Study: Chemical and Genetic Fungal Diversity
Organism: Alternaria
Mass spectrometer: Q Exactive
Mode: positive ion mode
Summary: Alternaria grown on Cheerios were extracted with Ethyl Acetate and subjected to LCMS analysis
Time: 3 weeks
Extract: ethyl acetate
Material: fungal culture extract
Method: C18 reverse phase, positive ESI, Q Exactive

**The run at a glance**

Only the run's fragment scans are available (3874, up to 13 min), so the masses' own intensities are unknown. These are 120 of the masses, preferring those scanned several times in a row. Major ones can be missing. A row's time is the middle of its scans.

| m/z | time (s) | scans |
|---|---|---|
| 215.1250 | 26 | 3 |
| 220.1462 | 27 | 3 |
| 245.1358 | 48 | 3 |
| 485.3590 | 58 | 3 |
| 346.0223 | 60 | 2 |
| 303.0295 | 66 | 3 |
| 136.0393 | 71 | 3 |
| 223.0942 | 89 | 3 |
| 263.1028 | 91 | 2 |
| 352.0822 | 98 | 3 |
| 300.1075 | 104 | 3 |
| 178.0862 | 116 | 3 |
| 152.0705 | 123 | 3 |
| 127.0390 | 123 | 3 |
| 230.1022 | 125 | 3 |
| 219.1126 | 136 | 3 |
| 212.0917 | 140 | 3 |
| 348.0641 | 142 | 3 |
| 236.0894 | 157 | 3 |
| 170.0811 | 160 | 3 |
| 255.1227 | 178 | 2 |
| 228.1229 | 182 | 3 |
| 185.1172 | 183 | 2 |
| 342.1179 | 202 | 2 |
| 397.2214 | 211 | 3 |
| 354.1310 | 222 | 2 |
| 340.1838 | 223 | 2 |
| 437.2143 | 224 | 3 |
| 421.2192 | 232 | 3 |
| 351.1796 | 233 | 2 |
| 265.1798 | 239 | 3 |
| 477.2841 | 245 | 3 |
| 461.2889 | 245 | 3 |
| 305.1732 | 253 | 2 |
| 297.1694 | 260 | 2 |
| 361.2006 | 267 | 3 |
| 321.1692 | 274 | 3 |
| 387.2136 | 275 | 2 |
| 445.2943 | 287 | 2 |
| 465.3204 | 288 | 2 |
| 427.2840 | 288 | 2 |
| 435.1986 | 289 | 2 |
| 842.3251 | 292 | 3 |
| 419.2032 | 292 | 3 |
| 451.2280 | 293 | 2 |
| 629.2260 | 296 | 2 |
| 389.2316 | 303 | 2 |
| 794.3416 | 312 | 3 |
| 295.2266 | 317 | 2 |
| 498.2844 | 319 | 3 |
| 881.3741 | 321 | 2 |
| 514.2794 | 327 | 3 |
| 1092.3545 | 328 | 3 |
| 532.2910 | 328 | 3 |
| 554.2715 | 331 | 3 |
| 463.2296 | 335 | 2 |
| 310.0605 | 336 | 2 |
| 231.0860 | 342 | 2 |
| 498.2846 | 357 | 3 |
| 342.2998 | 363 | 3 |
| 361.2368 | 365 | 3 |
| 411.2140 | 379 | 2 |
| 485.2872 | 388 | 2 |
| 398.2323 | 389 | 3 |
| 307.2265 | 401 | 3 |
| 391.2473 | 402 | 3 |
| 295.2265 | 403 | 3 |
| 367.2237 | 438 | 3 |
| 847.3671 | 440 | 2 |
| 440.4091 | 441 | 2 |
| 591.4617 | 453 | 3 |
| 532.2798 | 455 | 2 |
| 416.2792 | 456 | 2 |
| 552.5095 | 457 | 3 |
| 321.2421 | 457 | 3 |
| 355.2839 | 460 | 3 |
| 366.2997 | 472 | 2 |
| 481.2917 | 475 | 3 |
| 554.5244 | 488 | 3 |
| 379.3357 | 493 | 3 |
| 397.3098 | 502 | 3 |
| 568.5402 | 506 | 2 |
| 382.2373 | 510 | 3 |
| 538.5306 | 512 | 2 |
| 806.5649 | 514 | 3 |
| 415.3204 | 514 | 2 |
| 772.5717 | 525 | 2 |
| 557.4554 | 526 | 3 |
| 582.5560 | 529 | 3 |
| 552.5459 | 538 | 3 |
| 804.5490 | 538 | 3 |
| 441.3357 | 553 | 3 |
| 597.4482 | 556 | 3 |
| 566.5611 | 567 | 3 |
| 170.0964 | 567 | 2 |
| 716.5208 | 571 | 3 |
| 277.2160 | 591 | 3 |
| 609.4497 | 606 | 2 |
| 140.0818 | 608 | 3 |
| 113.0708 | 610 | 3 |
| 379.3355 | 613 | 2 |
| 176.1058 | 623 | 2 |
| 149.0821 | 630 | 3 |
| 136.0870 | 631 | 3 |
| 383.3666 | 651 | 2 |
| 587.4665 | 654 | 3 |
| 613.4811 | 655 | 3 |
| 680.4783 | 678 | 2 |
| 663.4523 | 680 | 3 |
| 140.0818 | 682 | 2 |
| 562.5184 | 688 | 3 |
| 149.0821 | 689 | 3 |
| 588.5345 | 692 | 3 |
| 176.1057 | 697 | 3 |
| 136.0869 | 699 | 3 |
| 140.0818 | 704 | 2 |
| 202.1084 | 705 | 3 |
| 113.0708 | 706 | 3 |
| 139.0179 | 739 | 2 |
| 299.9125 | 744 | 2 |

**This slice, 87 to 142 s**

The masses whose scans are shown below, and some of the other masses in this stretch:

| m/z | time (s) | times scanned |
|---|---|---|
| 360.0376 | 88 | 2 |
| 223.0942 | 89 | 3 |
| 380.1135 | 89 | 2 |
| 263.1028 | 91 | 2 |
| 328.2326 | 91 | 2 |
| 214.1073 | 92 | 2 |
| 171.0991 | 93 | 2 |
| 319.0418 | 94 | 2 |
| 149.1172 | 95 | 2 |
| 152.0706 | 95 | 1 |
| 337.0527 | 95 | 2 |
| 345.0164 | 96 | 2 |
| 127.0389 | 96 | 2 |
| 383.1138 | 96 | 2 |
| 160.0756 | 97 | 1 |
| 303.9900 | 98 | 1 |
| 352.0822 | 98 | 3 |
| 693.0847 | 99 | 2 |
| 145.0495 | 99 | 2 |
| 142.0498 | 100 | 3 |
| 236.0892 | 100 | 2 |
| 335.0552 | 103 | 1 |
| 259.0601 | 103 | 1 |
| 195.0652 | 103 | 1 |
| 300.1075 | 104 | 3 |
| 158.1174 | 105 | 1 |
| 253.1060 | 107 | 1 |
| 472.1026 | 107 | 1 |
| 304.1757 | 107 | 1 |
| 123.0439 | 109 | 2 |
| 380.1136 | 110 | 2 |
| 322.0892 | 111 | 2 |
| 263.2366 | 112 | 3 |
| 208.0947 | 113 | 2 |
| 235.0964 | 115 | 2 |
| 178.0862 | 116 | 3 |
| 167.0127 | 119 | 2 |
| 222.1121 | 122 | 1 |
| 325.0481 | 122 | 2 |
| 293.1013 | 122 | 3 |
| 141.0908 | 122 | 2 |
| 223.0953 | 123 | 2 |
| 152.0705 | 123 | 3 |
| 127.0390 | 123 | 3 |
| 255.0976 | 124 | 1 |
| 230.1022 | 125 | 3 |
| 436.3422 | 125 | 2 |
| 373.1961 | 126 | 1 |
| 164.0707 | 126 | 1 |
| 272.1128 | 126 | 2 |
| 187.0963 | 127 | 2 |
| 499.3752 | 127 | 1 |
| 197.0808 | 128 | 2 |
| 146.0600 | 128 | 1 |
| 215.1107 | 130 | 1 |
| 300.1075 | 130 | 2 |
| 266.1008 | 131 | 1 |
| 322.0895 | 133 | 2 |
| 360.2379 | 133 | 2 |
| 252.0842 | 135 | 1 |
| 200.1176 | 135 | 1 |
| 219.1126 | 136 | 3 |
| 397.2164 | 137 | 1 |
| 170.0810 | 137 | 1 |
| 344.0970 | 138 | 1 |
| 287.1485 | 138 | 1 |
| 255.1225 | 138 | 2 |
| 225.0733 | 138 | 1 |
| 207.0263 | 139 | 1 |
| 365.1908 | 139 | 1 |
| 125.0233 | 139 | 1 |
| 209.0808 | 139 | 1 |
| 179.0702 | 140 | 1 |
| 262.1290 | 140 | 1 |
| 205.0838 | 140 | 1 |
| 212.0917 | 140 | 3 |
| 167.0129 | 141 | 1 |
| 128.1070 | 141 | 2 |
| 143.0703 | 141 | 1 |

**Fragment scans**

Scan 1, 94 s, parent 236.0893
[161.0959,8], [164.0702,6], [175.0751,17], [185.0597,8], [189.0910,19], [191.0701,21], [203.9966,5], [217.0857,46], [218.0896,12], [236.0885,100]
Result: Ion formula probably C10H15NNaO4+. This ion alone may not settle the call.

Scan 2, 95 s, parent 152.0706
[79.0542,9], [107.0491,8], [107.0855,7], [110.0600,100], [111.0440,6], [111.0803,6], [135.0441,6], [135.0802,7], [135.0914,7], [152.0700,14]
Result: Tentatively Acetaminophen, CC(=O)Nc1ccc(O)cc1 (C8H9NO2, [M+H]+).
Assigned peaks:
- 152.0700 C8H10NO2+ (precursor)
- 135.0441 C8H7O2+ (loss of NH3)
- 111.0440 C6H7O2+ (loss of C2H3N)
- 110.0600 C6H8NO+ (loss of C2H2O)
- 107.0491 C7H7O+ (loss of CH3NO)
- 79.0542 C6H7+ (loss of C2H3NO2)
Possible structures for C8H9NO2 [M+H]+ (probability):
- Acetaminophen, CC(=O)Nc1ccc(O)cc1: 51%
- 3-Acetamidophenol, CC(=O)Nc1cccc(O)c1: 13%
- N-(6-oxocyclohexa-1,4-dien-1-yl)acetamide, CC(=O)NC1=CCC=CC1=O: 3%
- something else: 33%

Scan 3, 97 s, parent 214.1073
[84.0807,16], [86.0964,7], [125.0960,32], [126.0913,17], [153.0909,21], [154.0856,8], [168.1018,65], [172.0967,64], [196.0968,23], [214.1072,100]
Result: Likely formula C10H15NO4 ([M+H]+, ion C10H16NO4+). A better scan would help confirm this.
Assigned peaks:
- 214.1072 C10H16NO4+ (precursor)
- 196.0968 C10H14NO3+ (loss of H2O)
- 172.0967 C8H14NO3+ (loss of C2H2O)
- 168.1018 C9H14NO2+ (loss of CH2O2)
- 154.0856 C8H12NO2+ (loss of C2H4O2)
- 153.0909 C9H13O2+ (loss of CH3NO2)
- 126.0913 C7H12NO+ (loss of C3H4O3)
- 125.0960 C8H13O+ (loss of C2H3NO3)
- 86.0964 C5H12N+
- 84.0807 C5H10N+

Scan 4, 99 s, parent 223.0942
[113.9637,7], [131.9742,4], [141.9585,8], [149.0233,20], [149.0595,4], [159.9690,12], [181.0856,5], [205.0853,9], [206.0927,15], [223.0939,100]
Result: Ion formula probably C10H16NaO4+. This ion alone may not settle the call.

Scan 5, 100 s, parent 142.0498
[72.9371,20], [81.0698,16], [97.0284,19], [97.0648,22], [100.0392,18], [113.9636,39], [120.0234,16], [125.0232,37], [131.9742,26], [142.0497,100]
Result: Ion formula C6H8NO3+; adduct and structure open. A better scan would help confirm this.

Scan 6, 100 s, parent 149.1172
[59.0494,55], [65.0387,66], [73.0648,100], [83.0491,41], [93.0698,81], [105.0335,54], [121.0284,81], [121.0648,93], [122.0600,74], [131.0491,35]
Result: Likely formula C7H16O3 ([M+H]+, ion C7H17O3+).

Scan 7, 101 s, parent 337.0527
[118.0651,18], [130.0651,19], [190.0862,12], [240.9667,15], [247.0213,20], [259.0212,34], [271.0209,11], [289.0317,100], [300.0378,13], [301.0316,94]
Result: Likely metal adduct ion.

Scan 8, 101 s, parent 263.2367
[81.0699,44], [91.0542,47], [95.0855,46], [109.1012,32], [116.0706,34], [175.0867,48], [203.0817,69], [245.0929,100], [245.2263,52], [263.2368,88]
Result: Neutral losses: H2O to 245.2263. Low-mass fragments fit 109.1012 C8H13+, 95.0855 C7H11+, 91.0542 C7H7+, 81.0699 C6H9+. Possible markers: 91.0542 (benzyl or tropylium). No formula scored well. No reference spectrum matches.

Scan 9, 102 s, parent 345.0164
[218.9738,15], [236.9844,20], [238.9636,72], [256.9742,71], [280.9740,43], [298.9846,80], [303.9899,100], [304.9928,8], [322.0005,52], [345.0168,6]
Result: Likely inorganic or metal-containing ion.

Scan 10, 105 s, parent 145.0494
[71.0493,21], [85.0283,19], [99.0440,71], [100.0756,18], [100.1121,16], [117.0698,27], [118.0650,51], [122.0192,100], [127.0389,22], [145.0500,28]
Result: Ion formula C6H9O4+; adduct and structure open.

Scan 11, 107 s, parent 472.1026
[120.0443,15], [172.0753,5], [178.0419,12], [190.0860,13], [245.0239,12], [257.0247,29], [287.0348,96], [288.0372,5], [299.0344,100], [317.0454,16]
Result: Tentative formulas, best first: C20H24Cl2N3O6+, score 0.09. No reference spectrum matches.

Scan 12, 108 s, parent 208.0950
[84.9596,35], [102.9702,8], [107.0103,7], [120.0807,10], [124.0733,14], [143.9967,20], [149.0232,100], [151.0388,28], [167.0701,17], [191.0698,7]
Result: Ion formula probably C9H15NNaO3+. This ion alone may not settle the call. Some main peaks are unassigned, so the spectrum may be mixed.

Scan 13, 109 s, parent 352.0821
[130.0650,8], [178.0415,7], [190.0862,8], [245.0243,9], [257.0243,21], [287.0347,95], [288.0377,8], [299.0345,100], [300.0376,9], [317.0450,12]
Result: Tentatively CC(=O)Nc1ccc(C(O)C(CO)NC(=O)C(Cl)Cl)cc1 (C13H16Cl2N2O4, [M+NH4]+). Class: Benzene and substituted derivatives.
Assigned peaks:
- 317.0450 C13H15Cl2N2O3+ (loss of H2O + NH3)
- 299.0345 C13H13Cl2N2O2+ (loss of 2 H2O + NH3)
- 287.0347 C12H13Cl2N2O2+
- 257.0243 C11H11Cl2N2O+
- 245.0243 C10H11Cl2N2O+
- 190.0862 C11H12NO2+
- 178.0415 C10H9ClN+
- 130.0650 C9H8N+
Possible structures for C13H16Cl2N2O4 [M+NH4]+ (probability):
- CC(=O)Nc1ccc(C(O)C(CO)NC(=O)C(Cl)Cl)cc1: 67%
- CC(=O)Nc1cccc(C(O)C(CO)NC(=O)C(Cl)Cl)c1 (in silico): 3%
- something else: 30%

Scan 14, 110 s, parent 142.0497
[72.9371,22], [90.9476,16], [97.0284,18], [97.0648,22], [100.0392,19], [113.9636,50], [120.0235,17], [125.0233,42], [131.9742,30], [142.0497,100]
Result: Ion formula C6H8NO3+; adduct and structure open. A better scan would help confirm this.

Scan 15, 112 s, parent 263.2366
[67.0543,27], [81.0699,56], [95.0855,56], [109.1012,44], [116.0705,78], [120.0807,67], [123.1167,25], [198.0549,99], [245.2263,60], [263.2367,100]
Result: Neutral losses: H2O to 245.2263. Low-mass fragments fit 123.1167 C9H15+, 109.1012 C8H13+, 95.0855 C7H11+, 81.0699 C6H9+, 67.0543 C5H7+. No formula scored well. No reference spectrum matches.

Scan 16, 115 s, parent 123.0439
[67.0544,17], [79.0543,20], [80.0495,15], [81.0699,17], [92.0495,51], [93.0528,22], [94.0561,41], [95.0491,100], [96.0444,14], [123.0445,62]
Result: Likely formula C7H6O2 ([M+H]+, ion C7H7O2+).

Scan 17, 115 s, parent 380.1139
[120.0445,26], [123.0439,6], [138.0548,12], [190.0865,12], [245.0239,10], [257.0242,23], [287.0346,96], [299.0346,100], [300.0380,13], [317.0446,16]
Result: Low-mass fragments fit 138.0548 C7H8NO2+, 123.0439 C7H7O2+. No formula scored well. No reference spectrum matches.

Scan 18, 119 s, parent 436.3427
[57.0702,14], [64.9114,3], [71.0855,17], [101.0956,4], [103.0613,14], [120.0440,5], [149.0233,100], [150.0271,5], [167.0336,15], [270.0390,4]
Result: Likely formula C26H42O4 ([M+NH4]+, ion C26H46NO4+). Class: Benzene and substituted derivatives.
Assigned peaks:
- 167.0336 C8H7O4+
- 149.0233 C8H5O3+
- 71.0855 C5H11+
- 57.0702 C4H9+
Possible structures for C26H42O4 [M+NH4]+ (probability):
- Dinonyl phthalate, CCCCCCCCCOC(=O)c1ccccc1C(=O)OCCCCCCCCC: 11%
- Octyl decyl phthalate, CCCCCCCCCCOC(=O)c1ccccc1C(=O)OCCCCCCCC: 5%
- 1-O-heptyl 2-O-undecyl benzene-1,2-dicarboxylate, CCCCCCCCCCCOC(=O)c1ccccc1C(=O)OCCCCCCC: 4%
- bis(2-ethylheptyl) benzene-1,2-dicarboxylate, CCCCCC(CC)COC(=O)c1ccccc1C(=O)OCC(CC)CCCCC: 3%
- something else: 77%

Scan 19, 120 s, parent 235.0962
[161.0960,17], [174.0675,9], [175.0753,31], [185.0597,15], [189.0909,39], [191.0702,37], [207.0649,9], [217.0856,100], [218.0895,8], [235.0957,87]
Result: Likely formula C13H14O4 ([M+H]+, ion C13H15O4+).
Assigned peaks:
- 235.0957 C13H15O4+ (precursor)
- 217.0856 C13H13O3+ (loss of H2O)
- 207.0649 C11H11O4+ (loss of C2H4)
- 191.0702 C11H11O3+ (loss of C2H4O)
- 189.0909 C12H13O2+ (loss of CH2O2)
- 185.0597 C12H9O2+
- 175.0753 C11H11O2+ (loss of C2H4O2)
- 161.0960 C11H13O+ (loss of C2H2O3)

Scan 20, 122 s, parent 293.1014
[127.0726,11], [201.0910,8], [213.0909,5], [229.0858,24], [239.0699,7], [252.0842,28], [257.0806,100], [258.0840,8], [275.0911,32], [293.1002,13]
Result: Formula C15H16O6, ion [M+H]+. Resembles Altenuene (COc1cc(O)c2c(c1)C1=CC(O)C(O)CC1(C)OC2=O) but not peak for peak; possibly an isomer. Belongs to Benzopyrans.
Assigned peaks:
- 293.1002 C15H17O6+ (precursor)
- 275.0911 C15H15O5+ (loss of H2O)
- 257.0806 C15H13O4+ (loss of 2 H2O)
- 239.0699 C15H11O3+ (loss of 3 H2O)
- 229.0858 C14H13O3+ (loss of CH2O2 + H2O)
- 213.0909 C14H13O2+ (loss of CH4O4)
- 201.0910 C13H13O2+ (loss of C2H4O4)

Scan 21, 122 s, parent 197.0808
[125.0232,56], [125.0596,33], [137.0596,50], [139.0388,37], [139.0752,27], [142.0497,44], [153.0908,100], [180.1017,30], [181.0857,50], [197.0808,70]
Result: Ion formula C10H13O4+; adduct and structure open.
Assigned peaks:
- 197.0808 C10H13O4+ (precursor)
- 153.0908 C9H13O2+ (loss of CO2)
- 139.0752 C8H11O2+ (loss of C2H2O2)
- 139.0388 C7H7O3+ (loss of C3H6O)
- 137.0596 C8H9O2+ (loss of C2H4O2)
- 125.0596 C7H9O2+ (loss of C3H4O2)
- 125.0232 C6H5O3+ (loss of C4H8O)

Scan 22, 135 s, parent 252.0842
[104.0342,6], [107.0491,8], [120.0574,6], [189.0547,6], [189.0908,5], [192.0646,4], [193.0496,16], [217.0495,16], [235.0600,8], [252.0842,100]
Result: Ion formula C10H15NNaO5+; adduct and structure open. This ion alone may not settle the call.

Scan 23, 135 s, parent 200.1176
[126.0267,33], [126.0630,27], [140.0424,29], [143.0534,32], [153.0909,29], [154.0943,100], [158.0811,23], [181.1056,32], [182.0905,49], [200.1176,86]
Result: No formula scored well. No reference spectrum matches.

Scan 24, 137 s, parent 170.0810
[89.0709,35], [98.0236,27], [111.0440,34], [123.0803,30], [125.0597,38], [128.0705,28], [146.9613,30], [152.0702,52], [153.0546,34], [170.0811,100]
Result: Likely formula C8H11NO3 ([M+H]+, ion C8H12NO3+).
Assigned peaks:
- 170.0811 C8H12NO3+ (precursor)
- 153.0546 C8H9O3+ (loss of NH3)
- 152.0702 C8H10NO2+ (loss of H2O)
- 128.0705 C6H10NO2+ (loss of C2H2O)
- 125.0597 C7H9O2+ (loss of CH3NO)
- 111.0440 C6H7O2+ (loss of C2H5NO)
- 98.0236 C4H4NO2+ (loss of C4H8O)

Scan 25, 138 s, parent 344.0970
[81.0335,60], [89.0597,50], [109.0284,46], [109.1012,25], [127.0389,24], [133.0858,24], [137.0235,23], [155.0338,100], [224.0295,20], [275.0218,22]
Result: Likely formula C14H14O9 ([M+NH4]+, ion C14H18NO9+). A better scan would help confirm this.
Assigned peaks:
- 155.0338 C7H7O4+
- 137.0235 C7H5O3+
- 127.0389 C6H7O3+
- 109.1012 C8H13+
- 109.0284 C6H5O2+
- 89.0597 C4H9O2+
- 81.0335 C5H5O+

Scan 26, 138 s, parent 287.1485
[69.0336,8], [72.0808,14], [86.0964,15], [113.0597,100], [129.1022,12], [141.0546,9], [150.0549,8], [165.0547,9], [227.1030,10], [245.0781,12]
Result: Low-mass fragments fit 141.0546 C7H9O3+, 129.1022 C6H13N2O+, 113.0597 C6H9O2+, 86.0964 C5H12N+, 72.0808 C4H10N+, 69.0336 C4H5O+. No formula scored well. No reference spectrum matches.

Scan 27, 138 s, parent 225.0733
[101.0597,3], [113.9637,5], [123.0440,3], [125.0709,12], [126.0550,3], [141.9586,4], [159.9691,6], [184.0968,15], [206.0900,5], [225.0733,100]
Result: Ion formula probably C9H14NaO5+.

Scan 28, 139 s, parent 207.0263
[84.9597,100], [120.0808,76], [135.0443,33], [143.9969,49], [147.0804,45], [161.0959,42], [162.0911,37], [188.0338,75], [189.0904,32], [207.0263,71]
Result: No formula scored well. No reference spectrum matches.

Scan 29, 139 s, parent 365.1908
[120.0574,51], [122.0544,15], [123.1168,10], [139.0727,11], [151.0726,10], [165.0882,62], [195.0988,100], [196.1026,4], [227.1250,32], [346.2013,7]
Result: Ion formula probably C17H31ClNO5+. The selected precursor is its M+1 isotope peak.

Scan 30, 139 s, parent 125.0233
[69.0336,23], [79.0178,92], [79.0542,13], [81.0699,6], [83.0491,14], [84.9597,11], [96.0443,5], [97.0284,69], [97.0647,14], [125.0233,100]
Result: Likely formula C6H4O3 ([M+H]+, ion C6H5O3+).
Assigned peaks:
- 125.0233 C6H5O3+ (precursor)
- 97.0284 C5H5O2+ (loss of CO)
- 79.0178 C5H3O+ (loss of CH2O2)
- 69.0336 C4H5O+ (loss of C2O2)
Possible structures for C6H4O3 [M+H]+ (probability):
- 2,5-Furandicarboxaldehyde, O=Cc1ccc(C=O)o1: 5%
- 6-oxopyran-3-carbaldehyde, O=Cc1ccc(=O)oc1: 4%
- 2-(5-oxofuran-2-ylidene)acetaldehyde, O=CC=C1C=CC(=O)O1: 4%
- 7,8-dioxabicyclo[4.2.0]octa-1,3,5-trien-2-ol, Oc1cccc2ooc12: 3%
- something else: 84%

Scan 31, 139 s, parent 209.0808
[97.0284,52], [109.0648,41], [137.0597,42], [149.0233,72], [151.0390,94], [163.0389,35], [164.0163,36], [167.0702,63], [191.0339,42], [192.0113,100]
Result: Neutral losses: C2H2O to 167.0702, C2H6O to 163.0389. Low-mass fragments fit 167.0702 C9H11O3+, 137.0597 C8H9O2+, 109.0648 C7H9O+, 97.0284 C5H5O2+. No formula scored well. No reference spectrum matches.

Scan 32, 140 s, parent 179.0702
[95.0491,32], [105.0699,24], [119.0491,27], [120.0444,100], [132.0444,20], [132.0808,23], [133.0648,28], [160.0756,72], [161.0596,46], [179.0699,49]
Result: Likely formula C10H10O3 ([M+H]+, ion C10H11O3+).

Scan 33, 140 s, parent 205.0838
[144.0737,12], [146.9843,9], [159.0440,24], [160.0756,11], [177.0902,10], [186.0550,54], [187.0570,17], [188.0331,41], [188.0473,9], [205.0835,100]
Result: Ion formula probably C10H14NaO3+. A better scan would help confirm this. Some main peaks are unassigned, so the spectrum may be mixed.

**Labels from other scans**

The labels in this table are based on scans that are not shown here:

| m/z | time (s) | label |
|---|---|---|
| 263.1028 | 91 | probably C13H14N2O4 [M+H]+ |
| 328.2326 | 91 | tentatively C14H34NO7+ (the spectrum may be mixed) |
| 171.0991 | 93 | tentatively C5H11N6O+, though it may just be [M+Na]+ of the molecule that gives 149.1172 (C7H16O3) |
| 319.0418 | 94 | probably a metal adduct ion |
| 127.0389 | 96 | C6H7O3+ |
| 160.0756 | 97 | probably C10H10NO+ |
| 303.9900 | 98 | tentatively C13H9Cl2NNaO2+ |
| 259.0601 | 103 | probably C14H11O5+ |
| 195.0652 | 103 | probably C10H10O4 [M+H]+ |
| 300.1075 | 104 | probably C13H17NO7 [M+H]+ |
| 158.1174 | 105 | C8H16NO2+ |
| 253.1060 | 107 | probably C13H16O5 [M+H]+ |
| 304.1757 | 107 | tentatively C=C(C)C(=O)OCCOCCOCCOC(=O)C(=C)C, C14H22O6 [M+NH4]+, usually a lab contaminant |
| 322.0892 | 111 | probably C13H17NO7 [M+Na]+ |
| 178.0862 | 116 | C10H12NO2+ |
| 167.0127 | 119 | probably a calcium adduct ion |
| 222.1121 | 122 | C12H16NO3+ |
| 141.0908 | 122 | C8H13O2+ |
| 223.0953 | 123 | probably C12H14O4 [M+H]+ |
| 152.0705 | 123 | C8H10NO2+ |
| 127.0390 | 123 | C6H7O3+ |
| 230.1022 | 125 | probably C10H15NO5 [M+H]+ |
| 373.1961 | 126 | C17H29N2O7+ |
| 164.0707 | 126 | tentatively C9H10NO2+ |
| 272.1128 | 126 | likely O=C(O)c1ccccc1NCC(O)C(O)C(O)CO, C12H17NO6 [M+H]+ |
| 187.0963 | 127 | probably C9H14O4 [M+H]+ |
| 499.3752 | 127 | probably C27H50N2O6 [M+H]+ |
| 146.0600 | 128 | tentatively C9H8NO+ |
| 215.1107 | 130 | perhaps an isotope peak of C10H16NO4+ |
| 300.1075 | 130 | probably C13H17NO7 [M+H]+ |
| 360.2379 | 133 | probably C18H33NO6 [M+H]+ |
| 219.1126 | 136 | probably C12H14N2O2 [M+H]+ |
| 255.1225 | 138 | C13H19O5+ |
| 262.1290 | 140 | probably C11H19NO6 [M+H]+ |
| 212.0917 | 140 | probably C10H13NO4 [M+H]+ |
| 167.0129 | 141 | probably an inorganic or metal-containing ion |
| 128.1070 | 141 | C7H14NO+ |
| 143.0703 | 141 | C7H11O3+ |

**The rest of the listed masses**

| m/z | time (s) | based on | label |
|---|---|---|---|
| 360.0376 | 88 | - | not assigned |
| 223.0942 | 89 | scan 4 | tentatively C10H16NaO4+ |
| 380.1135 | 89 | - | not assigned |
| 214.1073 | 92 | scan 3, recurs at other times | probably C10H15NO4 [M+H]+ (perhaps background, or a peak's tail) |
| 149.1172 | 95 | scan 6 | probably C7H16O3 [M+H]+ |
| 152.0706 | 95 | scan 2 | tentatively Acetaminophen, C8H9NO2 [M+H]+ |
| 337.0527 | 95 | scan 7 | probably a metal adduct ion |
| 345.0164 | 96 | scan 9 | probably an inorganic or metal-containing ion |
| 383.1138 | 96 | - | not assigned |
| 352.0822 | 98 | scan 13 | tentatively CC(=O)Nc1ccc(C(O)C(CO)NC(=O)C(Cl)Cl)cc1, C13H16Cl2N2O4 [M+NH4]+ |
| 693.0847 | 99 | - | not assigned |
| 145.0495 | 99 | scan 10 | probably C6H9O4+ |
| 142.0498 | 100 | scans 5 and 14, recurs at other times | probably C6H8NO3+ (perhaps background, or a peak's tail) |
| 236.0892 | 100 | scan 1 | tentatively C10H15NNaO4+ |
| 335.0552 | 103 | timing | probably [M+H]+ of the molecule that gives 352.0822 (tentatively CC(=O)Nc1ccc(C(O)C(CO)NC(=O)C(Cl)Cl)cc1) |
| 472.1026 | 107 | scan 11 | not assigned |
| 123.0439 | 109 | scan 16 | probably C7H6O2 [M+H]+ |
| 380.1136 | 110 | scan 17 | not assigned |
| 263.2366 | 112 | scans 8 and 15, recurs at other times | not assigned (perhaps background, or a peak's tail) |
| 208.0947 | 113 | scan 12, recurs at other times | tentatively C9H15NNaO3+ (the spectrum may be mixed) (perhaps background, or a peak's tail) |
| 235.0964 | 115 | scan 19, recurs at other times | probably C13H14O4 [M+H]+ (perhaps background, or a peak's tail) |
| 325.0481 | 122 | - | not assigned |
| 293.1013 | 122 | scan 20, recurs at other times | tentatively Altenuene or an isomer, C15H16O6 [M+H]+ (perhaps background, or a peak's tail) |
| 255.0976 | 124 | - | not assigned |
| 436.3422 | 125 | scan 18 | probably C26H42O4 [M+NH4]+ |
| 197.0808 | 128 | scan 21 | C10H13O4+ |
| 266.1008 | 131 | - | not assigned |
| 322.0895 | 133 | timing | probably [M+Na]+ of the molecule that gives 300.1075 (C13H17NO7) |
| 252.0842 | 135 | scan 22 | probably C10H15NNaO5+ |
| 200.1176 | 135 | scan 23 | not assigned |
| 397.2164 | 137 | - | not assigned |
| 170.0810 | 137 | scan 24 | probably C8H11NO3 [M+H]+ |
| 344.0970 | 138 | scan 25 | probably C14H14O9 [M+NH4]+ |
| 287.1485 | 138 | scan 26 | not assigned |
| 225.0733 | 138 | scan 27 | tentatively C9H14NaO5+ |
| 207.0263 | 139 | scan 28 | not assigned |
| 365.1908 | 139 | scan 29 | perhaps an isotope peak of C17H31ClNO5+ |
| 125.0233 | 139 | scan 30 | probably C6H4O3 [M+H]+ |
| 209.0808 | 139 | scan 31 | not assigned |
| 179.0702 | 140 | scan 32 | probably C10H10O3 [M+H]+ |
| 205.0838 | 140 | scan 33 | tentatively C10H14NaO3+ (the spectrum may be mixed) |

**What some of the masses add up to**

- At 98 s, 2 masses probably come from one molecule, tentatively CC(=O)Nc1ccc(C(O)C(CO)NC(=O)C(Cl)Cl)cc1 (C13H16Cl2N2O4): 352.0822 [M+NH4]+ and 335.0552 [M+H]+.
- At 130 s, 2 masses probably come from one molecule, C13H17NO7: 300.1075 [M+H]+ and 322.0895 [M+Na]+.